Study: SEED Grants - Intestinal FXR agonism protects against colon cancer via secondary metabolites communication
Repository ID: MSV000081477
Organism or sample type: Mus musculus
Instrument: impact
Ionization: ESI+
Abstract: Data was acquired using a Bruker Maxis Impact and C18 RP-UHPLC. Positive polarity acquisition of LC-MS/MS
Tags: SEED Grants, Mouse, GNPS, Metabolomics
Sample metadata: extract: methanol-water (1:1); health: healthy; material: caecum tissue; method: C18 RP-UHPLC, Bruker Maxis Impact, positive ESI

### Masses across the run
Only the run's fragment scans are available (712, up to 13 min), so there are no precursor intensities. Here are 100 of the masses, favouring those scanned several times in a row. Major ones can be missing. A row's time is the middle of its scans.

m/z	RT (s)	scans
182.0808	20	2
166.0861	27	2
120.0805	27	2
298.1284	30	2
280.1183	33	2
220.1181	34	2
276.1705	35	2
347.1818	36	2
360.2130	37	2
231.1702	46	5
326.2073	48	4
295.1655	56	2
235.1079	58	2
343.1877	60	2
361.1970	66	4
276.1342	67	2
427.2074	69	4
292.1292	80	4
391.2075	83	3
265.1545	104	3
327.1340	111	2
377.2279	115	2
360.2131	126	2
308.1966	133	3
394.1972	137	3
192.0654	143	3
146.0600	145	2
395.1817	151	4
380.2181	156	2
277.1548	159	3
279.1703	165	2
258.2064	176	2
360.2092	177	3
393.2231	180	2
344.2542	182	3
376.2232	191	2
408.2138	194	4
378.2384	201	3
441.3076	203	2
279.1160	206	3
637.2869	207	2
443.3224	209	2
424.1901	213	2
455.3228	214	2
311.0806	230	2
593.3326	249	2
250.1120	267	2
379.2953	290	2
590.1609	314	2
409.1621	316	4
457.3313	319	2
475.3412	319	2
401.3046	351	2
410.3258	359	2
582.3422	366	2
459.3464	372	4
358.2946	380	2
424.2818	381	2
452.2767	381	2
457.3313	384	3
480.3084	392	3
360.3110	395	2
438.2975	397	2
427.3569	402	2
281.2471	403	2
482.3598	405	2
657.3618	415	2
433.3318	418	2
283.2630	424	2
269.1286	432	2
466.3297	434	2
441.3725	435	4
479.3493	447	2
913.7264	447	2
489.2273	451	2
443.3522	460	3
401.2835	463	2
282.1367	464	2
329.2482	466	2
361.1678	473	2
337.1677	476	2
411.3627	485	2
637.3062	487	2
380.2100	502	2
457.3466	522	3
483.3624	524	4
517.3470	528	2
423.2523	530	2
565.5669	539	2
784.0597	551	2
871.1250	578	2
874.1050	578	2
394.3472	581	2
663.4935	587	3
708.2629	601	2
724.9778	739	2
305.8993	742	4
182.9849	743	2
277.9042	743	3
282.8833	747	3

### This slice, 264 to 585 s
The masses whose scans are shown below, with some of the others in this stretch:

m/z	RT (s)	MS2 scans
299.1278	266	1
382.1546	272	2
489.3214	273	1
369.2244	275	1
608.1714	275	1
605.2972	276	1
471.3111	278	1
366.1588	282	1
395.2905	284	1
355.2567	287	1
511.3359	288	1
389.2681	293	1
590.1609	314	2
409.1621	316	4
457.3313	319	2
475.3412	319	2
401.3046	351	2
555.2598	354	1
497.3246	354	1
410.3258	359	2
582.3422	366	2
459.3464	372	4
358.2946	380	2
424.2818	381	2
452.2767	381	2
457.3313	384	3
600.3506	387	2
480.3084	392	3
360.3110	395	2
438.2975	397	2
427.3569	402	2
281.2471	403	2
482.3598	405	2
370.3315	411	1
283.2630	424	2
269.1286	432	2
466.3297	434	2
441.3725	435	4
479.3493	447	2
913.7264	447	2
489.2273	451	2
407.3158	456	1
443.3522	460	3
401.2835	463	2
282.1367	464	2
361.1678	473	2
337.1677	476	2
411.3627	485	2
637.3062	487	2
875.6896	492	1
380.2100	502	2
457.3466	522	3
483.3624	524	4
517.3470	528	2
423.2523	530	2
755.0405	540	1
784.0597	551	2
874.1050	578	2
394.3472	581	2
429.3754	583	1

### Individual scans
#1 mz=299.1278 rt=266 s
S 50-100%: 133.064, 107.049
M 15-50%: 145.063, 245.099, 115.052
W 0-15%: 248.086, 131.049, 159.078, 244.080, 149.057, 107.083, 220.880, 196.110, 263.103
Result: [M+H]+ of C18H18O4; a weak lead is Enterolactone, O=C1OCC(Cc2cccc(O)c2)C1Cc1cccc(O)c1 or something close to it. (p = 0.58).
Ranked candidates for C18H18O4 [M+H]+:
Enterolactone, O=C1OCC(Cc2cccc(O)c2)C1Cc1cccc(O)c1: 0.28
3,4-bis[(4-hydroxyphenyl)methyl]oxolan-2-one, O=C1OCC(Cc2ccc(O)cc2)C1Cc1ccc(O)cc1: 0.06
other: 0.66
Annotated peaks:
m/z 107.049 C7H7O+ (loss of C11H12O3)
m/z 131.049 C9H7O+ (loss of C9H12O3)
m/z 133.064 C9H9O+ (loss of C9H10O3)

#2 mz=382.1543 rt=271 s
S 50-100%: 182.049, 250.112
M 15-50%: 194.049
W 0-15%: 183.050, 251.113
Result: Likely CSc1nc(NCC=C(C)C)c2ncn(C3OC(CO)C(O)C3O)c2n1 (C16H23N5O4S, [M+H]+). (p = 0.75).
Ranked candidates for C16H23N5O4S [M+H]+:
CSc1nc(NCC=C(C)C)c2ncn(C3OC(CO)C(O)C3O)c2n1: 0.75
other: 0.25
Annotated peaks:
m/z 182.049 C6H8N5S+
m/z 250.112 C11H16N5S+ (*n1cnc2c(NCC=C(C)C)nc(SC)nc21)

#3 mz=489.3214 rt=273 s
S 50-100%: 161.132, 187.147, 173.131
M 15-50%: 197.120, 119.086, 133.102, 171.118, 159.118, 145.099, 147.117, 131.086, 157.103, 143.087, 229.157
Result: Ion formula probably C29H45O6+. This scan alone may not settle the call.

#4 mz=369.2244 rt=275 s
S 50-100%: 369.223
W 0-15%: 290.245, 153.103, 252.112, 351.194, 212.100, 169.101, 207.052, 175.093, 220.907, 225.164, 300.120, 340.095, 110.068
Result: Ion formula probably C18H34NaO6+. This ion alone may not settle the call.

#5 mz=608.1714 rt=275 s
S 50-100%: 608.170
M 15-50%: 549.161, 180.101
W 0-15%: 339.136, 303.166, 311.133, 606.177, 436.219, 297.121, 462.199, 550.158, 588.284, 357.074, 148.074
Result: No formula scored well. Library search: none.

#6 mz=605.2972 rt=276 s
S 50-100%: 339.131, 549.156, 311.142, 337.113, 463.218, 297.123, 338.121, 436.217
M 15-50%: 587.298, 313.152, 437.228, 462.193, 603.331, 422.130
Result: C33H41N4O7+; most likely C33H40N4O7 as [M+H]+. No structure assigned. This scan alone may not settle the call. (p = 0.72).
Annotated peaks:
m/z 297.123 C17H17N2O3+
m/z 311.142 C23H19O+
m/z 313.152 C15H23NO6+•
m/z 337.113 C14H17N4O6+
m/z 338.121 C14H18N4O6+•
m/z 339.131 C16H21NO7+•
m/z 436.217 C22H32N2O7+•
m/z 437.228 C22H33N2O7+ (loss of C11H8N2)
m/z 462.193 C30H26N2O3+•
m/z 463.218 C22H31N4O7+ (loss of C11H10)

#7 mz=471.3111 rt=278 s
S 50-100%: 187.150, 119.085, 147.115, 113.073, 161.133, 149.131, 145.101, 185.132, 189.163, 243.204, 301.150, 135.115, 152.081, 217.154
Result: Ion formula probably C29H43O5+. This scan alone may not settle the call.

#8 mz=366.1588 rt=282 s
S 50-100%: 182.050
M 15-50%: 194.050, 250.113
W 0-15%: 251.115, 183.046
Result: C16H24N5O3S+; most likely C16H23N5O3S as [M+H]+. No structure assigned. (p = 0.90). Class: Purine nucleosides.
Ranked candidates for C16H23N5O3S [M+H]+:
CSc1nc(NCC=C(C)C)c2ncn(C3CC(O)C(CO)O3)c2n1 (in silico): 0.19
other: 0.81
Annotated peaks:
m/z 182.050 C6H8N5S+ (loss of C10H16O3)
m/z 183.046 C9H11O2S+ (loss of C7H13N5O)
m/z 194.050 C7H8N5S+ (loss of C9H16O3)
m/z 250.113 C13H18N2OS+•

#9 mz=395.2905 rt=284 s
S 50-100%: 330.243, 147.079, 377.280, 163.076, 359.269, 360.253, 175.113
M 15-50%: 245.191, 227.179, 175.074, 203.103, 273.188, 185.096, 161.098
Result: Losses from the precursor: H2O to 377.280, H2O + NH3 to 360.253, 2 H2O to 359.269. No formula scored well. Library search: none.

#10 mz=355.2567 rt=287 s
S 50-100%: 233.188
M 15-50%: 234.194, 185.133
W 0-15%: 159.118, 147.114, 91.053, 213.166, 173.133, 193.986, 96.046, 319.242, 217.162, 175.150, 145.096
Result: Fragments with one fitting formula: 91.053 C7H7+. No formula scored well. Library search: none.

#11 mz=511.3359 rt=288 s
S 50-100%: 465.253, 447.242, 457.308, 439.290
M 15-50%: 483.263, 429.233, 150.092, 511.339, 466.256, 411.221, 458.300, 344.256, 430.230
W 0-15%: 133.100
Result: Ion formula probably C27H47N2O7+. This scan alone may not settle the call.

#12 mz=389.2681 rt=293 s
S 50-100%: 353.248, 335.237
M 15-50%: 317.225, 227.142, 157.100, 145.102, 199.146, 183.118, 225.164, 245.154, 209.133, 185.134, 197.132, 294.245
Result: Composition C24H37O4+; not identified further. This scan alone may not settle the call.

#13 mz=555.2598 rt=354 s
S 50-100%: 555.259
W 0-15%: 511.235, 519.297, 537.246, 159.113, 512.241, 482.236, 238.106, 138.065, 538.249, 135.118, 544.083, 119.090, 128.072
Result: No formula scored well. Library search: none.

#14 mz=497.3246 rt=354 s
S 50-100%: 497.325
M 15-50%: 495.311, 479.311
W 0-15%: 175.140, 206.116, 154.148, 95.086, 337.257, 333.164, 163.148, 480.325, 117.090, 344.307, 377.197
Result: Fragments with one fitting formula: 163.148 C12H19+. No formula scored well. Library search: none.

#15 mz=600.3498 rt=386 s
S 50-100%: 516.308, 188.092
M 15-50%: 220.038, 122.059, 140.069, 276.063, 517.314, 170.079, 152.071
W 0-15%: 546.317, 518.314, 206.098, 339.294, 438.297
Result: Losses from the precursor: 3 H2O to 546.317. Fragments with one fitting formula: 152.071 C8H10NO2+. No formula scored well. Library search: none.

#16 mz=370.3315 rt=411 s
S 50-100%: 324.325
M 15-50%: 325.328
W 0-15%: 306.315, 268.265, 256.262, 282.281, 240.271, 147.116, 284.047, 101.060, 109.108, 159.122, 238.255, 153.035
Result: Losses from the precursor: CH2O2 to 324.325, CH2O2 + H2O to 306.315. No formula scored well. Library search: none.

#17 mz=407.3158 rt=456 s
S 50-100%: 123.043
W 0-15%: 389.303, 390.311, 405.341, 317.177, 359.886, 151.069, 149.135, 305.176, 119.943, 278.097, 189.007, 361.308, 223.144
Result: C25H43O4+; most likely C25H42O4 as [M+H]+. No structure assigned. (p = 0.76).
Annotated peaks:
m/z 123.043 C7H7O2+
m/z 361.308 C24H41O2+ (loss of CH2O2)
m/z 389.303 C25H41O3+ (loss of H2O)
m/z 390.311 C25H42O3+•

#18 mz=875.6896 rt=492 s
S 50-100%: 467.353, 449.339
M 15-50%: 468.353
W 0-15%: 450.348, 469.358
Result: Ion formula probably C58H92NaO4+. This ion alone may not settle the call. (p = 0.88).
Annotated peaks:
m/z 450.348 C31H46O2+•
m/z 467.353 C31H47O3+

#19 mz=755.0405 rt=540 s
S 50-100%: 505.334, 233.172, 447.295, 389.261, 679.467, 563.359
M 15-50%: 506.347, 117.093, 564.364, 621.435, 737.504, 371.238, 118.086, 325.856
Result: Fragments with one fitting formula: 118.086 C5H12NO2+. No formula scored well. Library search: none.

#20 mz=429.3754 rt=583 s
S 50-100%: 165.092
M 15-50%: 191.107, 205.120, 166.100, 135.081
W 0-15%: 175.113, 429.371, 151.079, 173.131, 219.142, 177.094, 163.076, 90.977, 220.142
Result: Fragments with one fitting formula: 135.081 C9H11O+. No formula scored well. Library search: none.

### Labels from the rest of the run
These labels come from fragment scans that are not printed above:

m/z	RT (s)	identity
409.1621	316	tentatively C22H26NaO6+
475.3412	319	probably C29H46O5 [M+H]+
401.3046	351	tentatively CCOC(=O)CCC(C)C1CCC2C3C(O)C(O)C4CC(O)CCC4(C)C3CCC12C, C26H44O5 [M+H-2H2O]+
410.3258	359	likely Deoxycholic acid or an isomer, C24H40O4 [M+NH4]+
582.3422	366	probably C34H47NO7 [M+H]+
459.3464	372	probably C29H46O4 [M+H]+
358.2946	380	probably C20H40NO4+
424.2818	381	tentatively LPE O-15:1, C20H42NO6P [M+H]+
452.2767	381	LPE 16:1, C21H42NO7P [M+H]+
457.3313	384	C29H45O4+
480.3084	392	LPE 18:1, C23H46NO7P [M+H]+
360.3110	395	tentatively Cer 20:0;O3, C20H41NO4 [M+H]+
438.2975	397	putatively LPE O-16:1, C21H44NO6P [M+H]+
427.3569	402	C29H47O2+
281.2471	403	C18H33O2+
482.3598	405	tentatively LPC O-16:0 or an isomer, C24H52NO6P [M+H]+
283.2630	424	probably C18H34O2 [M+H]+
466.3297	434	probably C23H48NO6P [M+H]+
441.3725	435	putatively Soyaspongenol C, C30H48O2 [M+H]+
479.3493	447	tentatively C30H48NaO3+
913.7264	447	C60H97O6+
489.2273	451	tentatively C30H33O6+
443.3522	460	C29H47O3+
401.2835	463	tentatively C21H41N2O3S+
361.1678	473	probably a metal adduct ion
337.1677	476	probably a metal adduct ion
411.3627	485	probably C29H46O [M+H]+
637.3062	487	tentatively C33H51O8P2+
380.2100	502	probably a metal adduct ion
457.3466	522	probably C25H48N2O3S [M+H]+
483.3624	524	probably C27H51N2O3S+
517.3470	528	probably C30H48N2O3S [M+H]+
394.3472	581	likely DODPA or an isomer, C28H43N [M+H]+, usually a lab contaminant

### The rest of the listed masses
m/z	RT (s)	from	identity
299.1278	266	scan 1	tentatively Enterolactone or an isomer, C18H18O4 [M+H]+
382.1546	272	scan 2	likely CSc1nc(NCC=C(C)C)c2ncn(C3OC(CO)C(O)C3O)c2n1, C16H23N5O4S [M+H]+
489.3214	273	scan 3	tentatively C29H45O6+
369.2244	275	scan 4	tentatively C18H34NaO6+
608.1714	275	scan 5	not assigned
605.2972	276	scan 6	probably C33H40N4O7 [M+H]+
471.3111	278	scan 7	tentatively C29H43O5+
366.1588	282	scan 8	probably C16H23N5O3S [M+H]+
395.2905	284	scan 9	not assigned
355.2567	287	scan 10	not assigned
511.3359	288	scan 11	tentatively C27H47N2O7+
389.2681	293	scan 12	probably C24H37O4+
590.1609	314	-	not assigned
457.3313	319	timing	probably [M+H-H2O]+ of the molecule that gives 475.3412 (C29H46O5)
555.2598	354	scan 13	not assigned
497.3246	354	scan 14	not assigned
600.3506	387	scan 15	not assigned
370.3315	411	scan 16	not assigned
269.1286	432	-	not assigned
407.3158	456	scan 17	probably C25H42O4 [M+H]+
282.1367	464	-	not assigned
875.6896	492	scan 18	tentatively C58H92NaO4+
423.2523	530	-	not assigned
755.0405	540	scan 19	not assigned
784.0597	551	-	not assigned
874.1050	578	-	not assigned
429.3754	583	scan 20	not assigned

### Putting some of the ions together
- At 319 s, 2 masses probably come from one molecule, C29H46O5: 475.3412 [M+H]+ and 457.3313 [M+H-H2O]+.